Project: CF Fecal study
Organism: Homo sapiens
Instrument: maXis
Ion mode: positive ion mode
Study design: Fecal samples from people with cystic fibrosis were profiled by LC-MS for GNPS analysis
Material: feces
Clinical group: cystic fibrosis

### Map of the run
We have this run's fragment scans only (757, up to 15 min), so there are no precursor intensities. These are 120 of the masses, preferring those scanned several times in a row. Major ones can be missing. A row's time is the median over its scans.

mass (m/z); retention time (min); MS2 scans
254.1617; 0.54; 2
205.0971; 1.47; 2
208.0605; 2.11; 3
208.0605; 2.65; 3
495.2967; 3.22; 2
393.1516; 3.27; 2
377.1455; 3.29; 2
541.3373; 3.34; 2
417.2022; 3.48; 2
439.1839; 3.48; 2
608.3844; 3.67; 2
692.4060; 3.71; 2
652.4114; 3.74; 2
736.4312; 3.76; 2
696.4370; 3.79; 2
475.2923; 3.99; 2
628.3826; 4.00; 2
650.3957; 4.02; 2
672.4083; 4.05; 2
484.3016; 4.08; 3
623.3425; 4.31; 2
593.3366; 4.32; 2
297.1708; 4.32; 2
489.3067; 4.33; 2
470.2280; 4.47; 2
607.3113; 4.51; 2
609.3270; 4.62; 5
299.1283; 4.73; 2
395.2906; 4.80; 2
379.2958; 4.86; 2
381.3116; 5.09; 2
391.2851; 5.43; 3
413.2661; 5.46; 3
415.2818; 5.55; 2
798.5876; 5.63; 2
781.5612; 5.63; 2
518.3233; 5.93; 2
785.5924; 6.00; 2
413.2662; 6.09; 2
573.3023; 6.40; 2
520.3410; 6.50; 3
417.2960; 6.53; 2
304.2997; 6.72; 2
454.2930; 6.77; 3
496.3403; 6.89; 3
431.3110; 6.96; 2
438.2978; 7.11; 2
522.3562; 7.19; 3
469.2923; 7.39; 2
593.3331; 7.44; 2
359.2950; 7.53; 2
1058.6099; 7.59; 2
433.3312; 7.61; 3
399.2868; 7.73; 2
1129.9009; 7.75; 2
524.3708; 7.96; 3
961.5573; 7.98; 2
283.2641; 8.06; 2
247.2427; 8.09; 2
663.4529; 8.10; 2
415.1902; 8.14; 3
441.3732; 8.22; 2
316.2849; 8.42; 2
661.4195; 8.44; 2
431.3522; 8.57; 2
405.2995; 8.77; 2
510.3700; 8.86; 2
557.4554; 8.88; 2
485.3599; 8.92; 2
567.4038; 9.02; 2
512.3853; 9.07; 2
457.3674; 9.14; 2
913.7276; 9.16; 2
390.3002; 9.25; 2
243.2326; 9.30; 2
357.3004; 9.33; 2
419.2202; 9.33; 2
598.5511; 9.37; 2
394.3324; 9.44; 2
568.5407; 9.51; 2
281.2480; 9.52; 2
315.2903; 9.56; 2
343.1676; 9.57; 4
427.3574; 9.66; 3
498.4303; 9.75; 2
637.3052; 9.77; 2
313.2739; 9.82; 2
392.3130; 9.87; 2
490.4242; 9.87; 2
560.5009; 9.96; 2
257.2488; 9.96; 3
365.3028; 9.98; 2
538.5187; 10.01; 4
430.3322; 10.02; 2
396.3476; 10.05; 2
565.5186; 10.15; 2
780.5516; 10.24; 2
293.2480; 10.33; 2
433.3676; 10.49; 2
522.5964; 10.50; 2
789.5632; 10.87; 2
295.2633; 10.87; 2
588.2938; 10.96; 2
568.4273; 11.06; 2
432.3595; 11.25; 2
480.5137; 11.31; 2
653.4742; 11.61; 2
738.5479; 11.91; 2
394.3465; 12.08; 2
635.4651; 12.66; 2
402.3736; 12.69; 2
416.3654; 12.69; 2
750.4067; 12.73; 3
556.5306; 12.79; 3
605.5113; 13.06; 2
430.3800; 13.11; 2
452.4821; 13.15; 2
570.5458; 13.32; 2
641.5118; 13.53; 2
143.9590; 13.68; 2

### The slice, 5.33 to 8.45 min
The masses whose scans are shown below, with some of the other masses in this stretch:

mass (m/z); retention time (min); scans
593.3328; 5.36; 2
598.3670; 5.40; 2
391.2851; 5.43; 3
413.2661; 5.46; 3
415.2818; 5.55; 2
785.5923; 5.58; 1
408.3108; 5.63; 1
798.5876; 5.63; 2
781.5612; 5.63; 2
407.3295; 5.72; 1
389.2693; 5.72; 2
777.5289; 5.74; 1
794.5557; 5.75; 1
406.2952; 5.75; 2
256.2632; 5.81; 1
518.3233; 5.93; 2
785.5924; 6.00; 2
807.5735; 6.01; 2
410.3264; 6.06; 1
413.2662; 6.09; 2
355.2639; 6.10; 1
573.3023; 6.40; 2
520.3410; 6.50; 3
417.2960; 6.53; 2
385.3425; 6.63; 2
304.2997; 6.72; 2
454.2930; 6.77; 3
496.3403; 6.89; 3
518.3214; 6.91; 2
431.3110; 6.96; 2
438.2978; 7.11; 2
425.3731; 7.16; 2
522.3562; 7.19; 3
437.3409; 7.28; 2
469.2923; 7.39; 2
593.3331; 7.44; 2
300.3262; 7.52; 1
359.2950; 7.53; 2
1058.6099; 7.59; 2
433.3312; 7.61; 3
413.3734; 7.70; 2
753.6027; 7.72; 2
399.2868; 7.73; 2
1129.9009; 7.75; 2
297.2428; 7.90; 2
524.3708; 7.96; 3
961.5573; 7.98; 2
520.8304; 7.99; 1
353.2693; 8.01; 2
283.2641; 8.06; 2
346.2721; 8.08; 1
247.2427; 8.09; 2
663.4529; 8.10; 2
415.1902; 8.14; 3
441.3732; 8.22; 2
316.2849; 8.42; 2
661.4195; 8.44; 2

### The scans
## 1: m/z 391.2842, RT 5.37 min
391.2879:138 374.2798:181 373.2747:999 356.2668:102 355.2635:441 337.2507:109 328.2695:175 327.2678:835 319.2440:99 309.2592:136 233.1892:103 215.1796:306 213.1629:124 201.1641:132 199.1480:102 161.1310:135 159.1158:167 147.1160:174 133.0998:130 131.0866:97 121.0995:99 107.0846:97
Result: Tentative: 12-Ketolithocholic acid (C24H38O4, [M+H]+), CC(CCC(=O)O)C1CCC2C3CCC4CC(O)CCC4(C)C3CC(=O)C12C, or a close isomer.
Peak formulas, by exact mass:
- 391.2879 precursor
- 373.2747 C24H37O3+
- 355.2635 C24H35O2+
- 337.2507 C24H33O+
- 327.2678 C23H35O+
- 319.2440 C24H31+
- 309.2592 C23H33+
- 215.1796 C16H23+
- 213.1629 C16H21+
- 201.1641 C15H21+
- 199.1480 C15H19+
- 159.1158 C12H15+
- 147.1160 C11H15+
- 131.0866 C10H11+
- 107.0846 C8H11+

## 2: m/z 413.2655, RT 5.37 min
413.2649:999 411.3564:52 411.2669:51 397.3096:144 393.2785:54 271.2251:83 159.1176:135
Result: Appears at about the same time as scan 1, and the two masses fit one molecule, C24H38O4, as [M+H]+ there and [M+Na]+ here. So this ion is probably C24H38NaO4+.

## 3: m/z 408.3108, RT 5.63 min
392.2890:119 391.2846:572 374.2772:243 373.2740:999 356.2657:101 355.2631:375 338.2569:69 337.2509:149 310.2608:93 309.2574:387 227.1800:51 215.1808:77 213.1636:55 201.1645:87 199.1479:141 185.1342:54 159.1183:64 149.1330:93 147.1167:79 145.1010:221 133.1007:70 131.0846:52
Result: Ion formula C24H42NO4+; adduct and structure open. (p = 1.00). Likely class: Steroids and steroid derivatives.
Peak formulas, by exact mass:
- 391.2846 C24H39O4+
- 373.2740 C24H37O3+
- 355.2631 C24H35O2+
- 337.2509 C24H33O+
- 309.2574 C23H33+
- 215.1808 C16H23+
- 213.1636 C16H21+
- 201.1645 C15H21+
- 199.1479 C15H19+
- 149.1330 C11H17+
- 147.1167 C11H15+
- 145.1010 C11H13+
- 133.1007 C10H13+
- 131.0846 C10H11+

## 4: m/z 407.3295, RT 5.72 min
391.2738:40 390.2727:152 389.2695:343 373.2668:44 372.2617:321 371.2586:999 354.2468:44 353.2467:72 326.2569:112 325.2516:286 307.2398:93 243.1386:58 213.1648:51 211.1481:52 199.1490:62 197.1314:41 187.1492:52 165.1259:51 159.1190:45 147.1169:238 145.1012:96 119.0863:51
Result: Fragments with one fitting formula: 147.1169 C11H15+, 145.1012 C11H13+, 119.0863 C9H11+. No confident formula. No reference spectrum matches.

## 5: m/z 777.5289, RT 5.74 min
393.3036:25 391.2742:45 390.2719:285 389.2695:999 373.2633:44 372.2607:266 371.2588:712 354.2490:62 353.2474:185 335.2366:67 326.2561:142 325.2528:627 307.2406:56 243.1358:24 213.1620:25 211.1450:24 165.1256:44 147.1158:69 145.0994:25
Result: Ion formula C48H73O8+; adduct and structure open. (p = 1.00).
Peak formulas, by exact mass:
- 389.2695 C24H37O4+
- 371.2588 C24H35O3+
- 353.2474 C24H33O2+
- 335.2366 C24H31O+
- 325.2528 C23H33O+
- 307.2406 C23H31+
- 147.1158 C11H15+

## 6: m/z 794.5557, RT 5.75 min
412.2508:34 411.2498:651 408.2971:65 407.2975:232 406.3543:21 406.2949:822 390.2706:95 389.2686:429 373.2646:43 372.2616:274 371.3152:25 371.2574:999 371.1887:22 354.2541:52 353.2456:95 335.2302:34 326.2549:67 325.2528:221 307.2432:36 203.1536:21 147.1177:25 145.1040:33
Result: Likely formula C24H36O4 ([2M+NH4]+, ion C48H76NO8+). (p = 0.91). Likely class: Steroids and steroid derivatives. This ion alone may not settle the call.
Peak formulas, by exact mass:
- 411.2498 C26H35O4+
- 408.2971 C20H42NO7+
- 406.2949 C24H40NO4+
- 389.2686 C24H37O4+
- 371.2574 C24H35O3+
- 353.2456 C24H33O2+
- 325.2528 C23H33O+

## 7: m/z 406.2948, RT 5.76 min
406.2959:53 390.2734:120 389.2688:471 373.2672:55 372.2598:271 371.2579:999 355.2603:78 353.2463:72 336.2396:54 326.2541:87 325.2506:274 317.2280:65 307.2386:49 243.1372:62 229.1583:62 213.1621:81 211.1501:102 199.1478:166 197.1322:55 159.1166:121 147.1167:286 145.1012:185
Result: Comes out with scan 6, and together they fit one molecule, C24H36O4, as [2M+NH4]+ there and [M+NH4]+ here. The ion is then C24H40NO4+.
Peak formulas, by exact mass:
- 406.2959 precursor
- 389.2688 C24H37O4+
- 371.2579 C24H35O3+
- 353.2463 C24H33O2+
- 325.2506 C23H33O+
- 317.2280 C24H29+
- 229.1583 C16H21O+
- 213.1621 C16H21+
- 199.1478 C15H19+
- 197.1322 C15H17+
- 159.1166 C12H15+
- 147.1167 C11H15+
- 145.1012 C11H13+

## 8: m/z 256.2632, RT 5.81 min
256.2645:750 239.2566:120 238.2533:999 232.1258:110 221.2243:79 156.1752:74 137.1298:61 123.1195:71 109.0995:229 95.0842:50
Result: Best ion formula, uncertain: C16H34NO+. The call may need more than this one scan. (p = 0.70).
Peak formulas, by exact mass:
- 256.2645 precursor
- 238.2533 C16H32N+
- 156.1752 C10H22N+
Chance of each structure for C16H33NO [M+H]+:
- 46% Palmitamide, CCCCCCCCCCCCCCCC(N)=O
- 54% something else

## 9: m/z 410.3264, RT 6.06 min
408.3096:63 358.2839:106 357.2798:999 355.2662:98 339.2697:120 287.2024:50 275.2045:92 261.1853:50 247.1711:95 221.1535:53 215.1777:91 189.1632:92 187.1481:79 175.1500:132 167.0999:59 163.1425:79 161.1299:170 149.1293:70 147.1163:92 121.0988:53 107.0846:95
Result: Ion formula C24H44NO4+; adduct and structure open. (p = 0.99).
Peak formulas, by exact mass:
- 357.2798 C24H37O2+
- 339.2697 C24H35O+
- 221.1535 C14H21O2+
- 215.1777 C16H23+
- 189.1632 C14H21+
- 187.1481 C14H19+
- 147.1163 C11H15+
- 107.0846 C8H11+

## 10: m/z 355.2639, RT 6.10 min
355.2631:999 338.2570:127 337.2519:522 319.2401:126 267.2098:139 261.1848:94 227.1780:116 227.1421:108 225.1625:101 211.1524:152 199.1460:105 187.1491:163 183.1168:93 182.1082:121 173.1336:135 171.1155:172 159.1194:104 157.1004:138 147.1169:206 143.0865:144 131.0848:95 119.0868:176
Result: Ion formula C24H35O2+; adduct and structure open. (p = 0.99).
Peak formulas, by exact mass:
- 355.2631 precursor
- 337.2519 C24H33O+
- 319.2401 C24H31+
- 267.2098 C20H27+
- 261.1848 C17H25O2+
- 227.1780 C17H23+
- 227.1421 C16H19O+
- 225.1625 C17H21+
- 187.1491 C14H19+
- 183.1168 C14H15+
- 182.1082 C14H14+•
- 173.1336 C13H17+
- 171.1155 C13H15+
- 157.1004 C12H13+
- 147.1169 C11H15+
- 143.0865 C11H11+
- 131.0848 C10H11+
- 119.0868 C9H11+

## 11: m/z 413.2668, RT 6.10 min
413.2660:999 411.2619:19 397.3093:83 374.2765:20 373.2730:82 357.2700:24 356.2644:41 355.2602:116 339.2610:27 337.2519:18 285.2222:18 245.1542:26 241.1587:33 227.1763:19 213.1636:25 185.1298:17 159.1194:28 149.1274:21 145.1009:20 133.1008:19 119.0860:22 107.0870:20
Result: Likely formula C24H38O4 ([M+Na]+, ion C24H38NaO4+). (p = 0.90).
Peak formulas, by exact mass:
- 355.2602 C22H36NaO2+
- 285.2222 C20H29O+
- 245.1542 C16H21O2+
- 241.1587 C17H21O+
- 213.1636 C16H21+
- 145.1009 C11H13+
- 133.1008 C10H13+
- 119.0860 C9H11+
Chance of each structure for C24H38O4 [M+Na]+:
- 28% 3a,7k-chenodeoxy-cholic-acid, CC(CCC(=O)O)C1CCC2C3C(=O)CC4CC(O)CCC4(C)C3CCC12C
- 9% 12alpha-hydroxy-3-oxo-5beta-cholan-24-oate, CC(CCC(=O)O)C1CCC2C3CCC4CC(=O)CCC4(C)C3CC(O)C12C
- 7% 7alpha-hydroxy-3-oxo-5beta-cholan-24-oate, CC(CCC(=O)O)C1CCC2C3C(O)CC4CC(=O)CCC4(C)C3CCC12C
- 6% 12-Ketolithocholic acid, CC(CCC(=O)O)C1CCC2C3CCC4CC(O)CCC4(C)C3CC(=O)C12C
- 50% something else

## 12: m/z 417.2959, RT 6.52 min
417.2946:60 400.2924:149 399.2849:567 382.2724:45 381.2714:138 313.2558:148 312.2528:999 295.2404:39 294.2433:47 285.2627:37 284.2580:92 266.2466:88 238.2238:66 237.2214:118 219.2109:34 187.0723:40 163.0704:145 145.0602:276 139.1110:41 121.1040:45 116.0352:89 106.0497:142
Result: Likely formula C21H40N2O6 ([M+H]+, ion C21H41N2O6+). (p = 0.99).
Peak formulas, by exact mass:
- 417.2946 precursor
- 399.2849 C21H39N2O5+
- 312.2528 C18H34NO3+
- 294.2433 C18H32NO2+
- 284.2580 C17H34NO2+
- 266.2466 C17H32NO+
- 237.2214 C16H29O+
- 163.0704 C5H11N2O4+
- 145.0602 C5H9N2O3+
- 139.1110 C9H15O+
- 116.0352 C4H6NO3+
- 106.0497 C3H8NO3+
Chance of each structure for C21H40N2O6 [M+H]+:
- 20% CCCCCCCCCCCCCC(O)CC(=O)NCC(=O)NC(CO)C(=O)O (in silico)
- 4% CC(C)CCCCCCCCCCC(O)CC(=O)NCC(=O)NC(CO)C(=O)O (in silico)
- 76% something else

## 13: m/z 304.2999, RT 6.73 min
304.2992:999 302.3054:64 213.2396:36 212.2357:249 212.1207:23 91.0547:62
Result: Ion formula C21H38N+; adduct and structure open. (p = 1.00).
Peak formulas, by exact mass:
- 304.2992 precursor
- 212.2357 C14H30N+
- 91.0547 C7H7+

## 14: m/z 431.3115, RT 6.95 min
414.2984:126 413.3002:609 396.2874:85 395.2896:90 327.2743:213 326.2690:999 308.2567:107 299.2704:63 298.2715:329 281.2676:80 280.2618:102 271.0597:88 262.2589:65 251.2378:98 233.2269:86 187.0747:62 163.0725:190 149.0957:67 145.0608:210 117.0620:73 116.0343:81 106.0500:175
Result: Likely formula C22H42N2O6 ([M+H]+, ion C22H43N2O6+). (p = 0.98).
Peak formulas, by exact mass:
- 413.3002 C22H41N2O5+
- 395.2896 C22H39N2O4+
- 326.2690 C19H36NO3+
- 308.2567 C19H34NO2+
- 299.2704 C17H35N2O2+
- 280.2618 C18H34NO+
- 251.2378 C17H31O+
- 233.2269 C17H29+
- 187.0747 C12H11O2+
- 163.0725 C5H11N2O4+
- 149.0957 C10H13O+
- 145.0608 C5H9N2O3+
- 116.0343 C4H6NO3+
- 106.0500 C3H8NO3+
Chance of each structure for C22H42N2O6 [M+H]+:
- 46% N-3-hydroxy-13-methyl-hexadecanoyl glycyl-serine, CC(C)CCCCCCCCCCCC(O)CC(=O)NCC(=O)NC(CO)C(=O)O
- 4% CCCCCCCCCCCCCCC(O)CC(=O)NCC(=O)NC(CO)C(=O)O (in silico)
- 50% something else

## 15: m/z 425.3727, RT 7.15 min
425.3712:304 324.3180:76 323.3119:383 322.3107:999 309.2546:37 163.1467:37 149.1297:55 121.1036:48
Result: [M+H]+ of C25H48N2O3; a weak lead is CCCCCCCCC=CCCCCCCCC(=O)NCCC[N+](C)(C)CC(=O)[O-] or something close to it. (p = 0.69).
Peak formulas, by exact mass:
- 425.3712 precursor
- 322.3107 C21H40NO+

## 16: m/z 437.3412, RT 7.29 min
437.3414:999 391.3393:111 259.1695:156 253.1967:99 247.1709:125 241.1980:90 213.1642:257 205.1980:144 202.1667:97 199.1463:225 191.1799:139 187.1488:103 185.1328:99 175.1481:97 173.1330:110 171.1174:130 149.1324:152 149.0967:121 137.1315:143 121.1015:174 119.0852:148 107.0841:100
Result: Ion formula C30H45O2+; adduct and structure open. (p = 0.99).
Peak formulas, by exact mass:
- 437.3414 precursor
- 259.1695 C17H23O2+
- 253.1967 C19H25+
- 247.1709 C16H23O2+
- 213.1642 C16H21+
- 191.1799 C14H23+
- 187.1488 C14H19+
- 185.1328 C14H17+
- 175.1481 C13H19+
- 173.1330 C13H17+
- 171.1174 C13H15+
- 149.1324 C11H17+
- 149.0967 C10H13O+
- 137.1315 C10H17+
- 121.1015 C9H13+
- 119.0852 C9H11+

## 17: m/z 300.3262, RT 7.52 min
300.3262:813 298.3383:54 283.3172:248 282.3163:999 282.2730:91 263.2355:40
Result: Likely formula C19H41NO ([M+H]+, ion C19H42NO+). (p = 0.77).
Peak formulas, by exact mass:
- 300.3262 precursor
- 282.3163 C19H40N+
Chance of each structure for C19H41NO [M+H]+:
- 20% 18-(methylamino)octadecan-7-ol, CCCCCCC(O)CCCCCCCCCCCNC
- 80% something else

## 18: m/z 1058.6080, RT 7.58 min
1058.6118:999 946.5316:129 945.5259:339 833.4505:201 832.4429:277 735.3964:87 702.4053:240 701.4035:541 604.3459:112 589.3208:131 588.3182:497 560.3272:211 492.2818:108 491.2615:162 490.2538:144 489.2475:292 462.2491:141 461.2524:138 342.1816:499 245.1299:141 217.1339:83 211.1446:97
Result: Likely formula C56H83N9O9S ([M+H]+, ion C56H84N9O9S+). (p = 0.87). Likely class: Carboxylic acids and derivatives.
Peak formulas, by exact mass:
- 1058.6118 precursor
- 217.1339 C13H17N2O+
Chance of each structure for C56H83N9O9S [M+H]+:
- 47% Cyclolinopeptide B, CCC(C)C1NC(=O)C(C(C)C)NC(=O)C(Cc2ccccc2)NC(=O)C(Cc2ccccc2)NC(=O)C2CCCN2C(=O)C2CCCN2C(=O)C(C(C)CC)NC(=O)C(CC(C)C)NC(=O)C(CCSC)NC1=O
- 13% CCC(C)C1NC(=O)C(CCSC)NC(=O)C(C(C)CC)NC(=O)C(C(C)C)NC(=O)C(Cc2ccccc2)NC(=O)C(Cc2ccccc2)NC(=O)C2CCCN2C(=O)C2CCCN2C(=O)C(C(C)CC)NC1=O
- 40% something else

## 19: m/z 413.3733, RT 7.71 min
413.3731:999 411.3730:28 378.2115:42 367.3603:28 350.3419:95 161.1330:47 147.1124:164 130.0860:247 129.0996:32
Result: [M+H]+ of C24H48N2O3; a weak lead is Lys-C18:0, CCCCCCCCCCCCCCCCCC(=O)NC(CCCCN)C(=O)O or something close to it. (p = 0.68). Likely class: Carboxylic acids and derivatives.
Peak formulas, by exact mass:
- 413.3731 precursor
- 350.3419 C23H44NO+
- 161.1330 C12H17+
- 147.1124 C6H15N2O2+
- 130.0860 C6H12NO2+

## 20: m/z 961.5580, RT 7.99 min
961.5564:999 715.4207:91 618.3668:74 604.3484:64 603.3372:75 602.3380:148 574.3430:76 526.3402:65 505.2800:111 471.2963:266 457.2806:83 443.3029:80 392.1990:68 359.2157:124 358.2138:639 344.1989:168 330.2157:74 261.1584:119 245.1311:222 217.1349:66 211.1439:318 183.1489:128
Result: Likely formula C51H76N8O8S ([M+H]+, ion C51H77N8O8S+). (p = 0.91).
Peak formulas, by exact mass:
- 961.5564 precursor
- 217.1349 C13H17N2O+
- 183.1489 C10H19N2O+
Chance of each structure for C51H76N8O8S [M+H]+:
- 11% CCC(C)C1N=C(O)C(Cc2ccccc2)N=C(O)C(CC(C)C)N=C(O)C2CCCN2C(=O)C(Cc2ccccc2)N=C(O)C(C(C)C)N=C(O)C(CC(C)C)N=C(O)C(CCSC)N=C1O
- 89% something else

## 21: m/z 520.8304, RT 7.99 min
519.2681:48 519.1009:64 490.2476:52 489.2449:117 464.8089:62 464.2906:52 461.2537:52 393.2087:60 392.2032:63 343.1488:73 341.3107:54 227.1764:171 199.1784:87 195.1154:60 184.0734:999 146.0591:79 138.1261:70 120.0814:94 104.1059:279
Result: Fragments with one fitting formula: 120.0814 C8H10N+, 104.1059 C5H14NO+. Possible markers: 104.1059 (choline). No confident formula. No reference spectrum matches.

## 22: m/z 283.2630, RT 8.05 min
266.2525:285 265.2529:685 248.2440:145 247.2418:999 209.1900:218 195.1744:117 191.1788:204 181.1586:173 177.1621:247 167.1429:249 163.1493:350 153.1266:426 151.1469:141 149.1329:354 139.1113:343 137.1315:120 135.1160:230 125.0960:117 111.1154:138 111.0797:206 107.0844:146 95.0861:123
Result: Ion formula C18H35O2+; adduct and structure open. (p = 1.00).
Peak formulas, by exact mass:
- 265.2529 C18H33O+
- 247.2418 C18H31+
- 209.1900 C14H25O+
- 195.1744 C13H23O+
- 181.1586 C12H21O+
- 167.1429 C11H19O+
- 153.1266 C10H17O+
- 151.1469 C11H19+
- 149.1329 C11H17+
- 139.1113 C9H15O+
- 137.1315 C10H17+
- 135.1160 C10H15+
- 125.0960 C8H13O+
- 111.0797 C7H11O+
- 107.0844 C8H11+
- 95.0861 C7H11+

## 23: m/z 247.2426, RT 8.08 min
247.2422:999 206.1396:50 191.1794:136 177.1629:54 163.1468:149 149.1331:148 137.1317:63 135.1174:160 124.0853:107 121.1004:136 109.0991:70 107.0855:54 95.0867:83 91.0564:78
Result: Ion formula C18H31+; adduct and structure open. (p = 1.00).
Peak formulas, by exact mass:
- 247.2422 precursor
- 191.1794 C14H23+
- 177.1629 C13H21+
- 163.1468 C12H19+
- 149.1331 C11H17+
- 137.1317 C10H17+
- 135.1174 C10H15+
- 121.1004 C9H13+
- 107.0855 C8H11+
- 95.0867 C7H11+

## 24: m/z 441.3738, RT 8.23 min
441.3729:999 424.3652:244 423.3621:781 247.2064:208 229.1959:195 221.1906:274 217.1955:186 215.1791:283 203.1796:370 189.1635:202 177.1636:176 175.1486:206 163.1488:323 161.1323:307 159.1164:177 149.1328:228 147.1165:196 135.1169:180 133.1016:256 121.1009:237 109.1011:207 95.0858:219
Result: [M+H]+, C30H48O2, CC1(C)C=CC2(C)CCC3(C)C(=CCC4C5(C)CCC(O)C(C)(CO)C5CCC43C)C2C1, Soyaspongenol C [level 2].
Peak formulas, by exact mass:
- 441.3729 precursor
- 423.3621 C30H47O+
- 247.2064 C17H27O+
- 229.1959 C17H25+
- 221.1906 C15H25O+
- 217.1955 C16H25+
- 215.1791 C16H23+
- 203.1796 C15H23+
- 189.1635 C14H21+
- 177.1636 C13H21+
- 175.1486 C13H19+
- 163.1488 C12H19+
- 161.1323 C12H17+
- 159.1164 C12H15+
- 149.1328 C11H17+
- 147.1165 C11H15+
- 135.1169 C10H15+
- 133.1016 C10H13+
- 121.1009 C9H13+
- 109.1011 C8H13+
- 95.0858 C7H11+

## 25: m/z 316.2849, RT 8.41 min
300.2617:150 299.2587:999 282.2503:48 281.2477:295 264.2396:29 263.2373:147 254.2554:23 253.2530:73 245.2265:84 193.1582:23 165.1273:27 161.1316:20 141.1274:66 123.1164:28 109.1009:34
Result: Ion formula C18H38NO3+; adduct and structure open. (p = 1.00). Likely class: Fatty Acyls.
Peak formulas, by exact mass:
- 299.2587 C18H35O3+
- 281.2477 C18H33O2+
- 263.2373 C18H31O+
- 253.2530 C17H33O+
- 245.2265 C18H29+
- 141.1274 C9H17O+

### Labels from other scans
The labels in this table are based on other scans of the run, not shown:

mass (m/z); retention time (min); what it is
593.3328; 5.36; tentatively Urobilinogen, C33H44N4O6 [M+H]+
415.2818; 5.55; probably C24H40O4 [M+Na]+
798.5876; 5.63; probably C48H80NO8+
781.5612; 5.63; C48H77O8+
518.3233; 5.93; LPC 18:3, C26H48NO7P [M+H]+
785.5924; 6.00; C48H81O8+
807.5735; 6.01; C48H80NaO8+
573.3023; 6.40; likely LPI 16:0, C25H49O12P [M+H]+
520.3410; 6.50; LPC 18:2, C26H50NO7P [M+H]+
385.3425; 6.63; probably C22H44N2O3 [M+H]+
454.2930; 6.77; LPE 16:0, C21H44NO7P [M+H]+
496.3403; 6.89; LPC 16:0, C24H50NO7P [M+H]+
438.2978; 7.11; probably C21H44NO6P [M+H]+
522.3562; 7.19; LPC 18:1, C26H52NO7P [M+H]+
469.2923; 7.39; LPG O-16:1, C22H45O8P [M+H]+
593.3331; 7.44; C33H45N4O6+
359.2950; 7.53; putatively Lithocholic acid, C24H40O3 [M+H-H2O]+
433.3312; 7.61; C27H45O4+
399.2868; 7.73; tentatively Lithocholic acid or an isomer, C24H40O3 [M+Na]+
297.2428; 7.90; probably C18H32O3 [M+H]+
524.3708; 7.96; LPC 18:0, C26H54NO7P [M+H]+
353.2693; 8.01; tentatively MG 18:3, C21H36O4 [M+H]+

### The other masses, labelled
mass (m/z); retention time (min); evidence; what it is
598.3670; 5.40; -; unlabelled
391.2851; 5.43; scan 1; tentatively 12-Ketolithocholic acid or an isomer, C24H38O4 [M+H]+
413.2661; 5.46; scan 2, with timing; probably [M+Na]+ of the molecule that gives 391.2851 (tentatively 12-Ketolithocholic acid or an isomer)
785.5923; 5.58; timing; probably [2M+H]+ of the molecule that gives 415.2818 (C24H40O4)
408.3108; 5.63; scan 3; C24H42NO4+
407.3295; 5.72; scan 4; unlabelled
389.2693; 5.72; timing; probably [M+H]+ of the molecule that gives 794.5557 (C24H36O4)
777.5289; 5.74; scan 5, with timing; probably [2M+H]+ of the molecule that gives 794.5557 (C24H36O4)
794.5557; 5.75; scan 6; probably C24H36O4 [2M+NH4]+
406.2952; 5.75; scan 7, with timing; probably [M+NH4]+ of the molecule that gives 794.5557 (C24H36O4)
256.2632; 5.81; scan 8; tentatively C16H34NO+
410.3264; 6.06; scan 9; C24H44NO4+
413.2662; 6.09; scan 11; probably C24H38O4 [M+Na]+
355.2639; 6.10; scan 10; C24H35O2+
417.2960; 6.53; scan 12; probably C21H40N2O6 [M+H]+
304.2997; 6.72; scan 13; C21H38N+
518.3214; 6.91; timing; probably [M+Na]+ of the molecule that gives 496.3403 (LPC 16:0)
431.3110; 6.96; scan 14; probably C22H42N2O6 [M+H]+
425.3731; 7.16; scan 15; tentatively CCCCCCCCC=CCCCCCCCC(=O)NCCC[N+](C)(C)CC(=O)[O-] or an isomer, C25H48N2O3 [M+H]+, usually a lab contaminant
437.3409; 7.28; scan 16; C30H45O2+
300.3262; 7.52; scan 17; probably C19H41NO [M+H]+
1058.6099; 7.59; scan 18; probably C56H83N9O9S [M+H]+
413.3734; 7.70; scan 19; tentatively Lys-C18:0 or an isomer, C24H48N2O3 [M+H]+
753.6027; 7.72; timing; probably [2M+H]+ of the molecule that gives 399.2868 (tentatively Lithocholic acid or an isomer)
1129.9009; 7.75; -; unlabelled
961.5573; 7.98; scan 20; probably C51H76N8O8S [M+H]+
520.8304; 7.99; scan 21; unlabelled
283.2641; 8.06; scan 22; C18H35O2+
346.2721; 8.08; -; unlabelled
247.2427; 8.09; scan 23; C18H31+
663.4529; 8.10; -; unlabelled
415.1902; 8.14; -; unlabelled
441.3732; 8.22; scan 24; putatively Soyaspongenol C, C30H48O2 [M+H]+
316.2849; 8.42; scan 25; C18H38NO3+
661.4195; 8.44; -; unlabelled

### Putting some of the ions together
- At 5.43 min, 2 masses probably come from one molecule, tentatively 12-Ketolithocholic acid or an isomer (C24H38O4): 391.2851 [M+H]+ and 413.2661 [M+Na]+.
- At 5.55 min, 2 masses probably come from one molecule, C24H40O4: 415.2818 [M+Na]+ and 785.5923 [2M+H]+.
- At 5.75 min, 4 masses probably come from one molecule, C24H36O4: 794.5557 [2M+NH4]+, 389.2693 [M+H]+, 406.2952 [M+NH4]+ and 777.5289 [2M+H]+.
- At 6.89 min, 2 masses probably come from one molecule, LPC 16:0 (C24H50NO7P): 496.3403 [M+H]+ and 518.3214 [M+Na]+.
- At 7.73 min, 2 masses probably come from one molecule, tentatively Lithocholic acid or an isomer (C24H40O3): 399.2868 [M+Na]+ and 753.6027 [2M+H]+.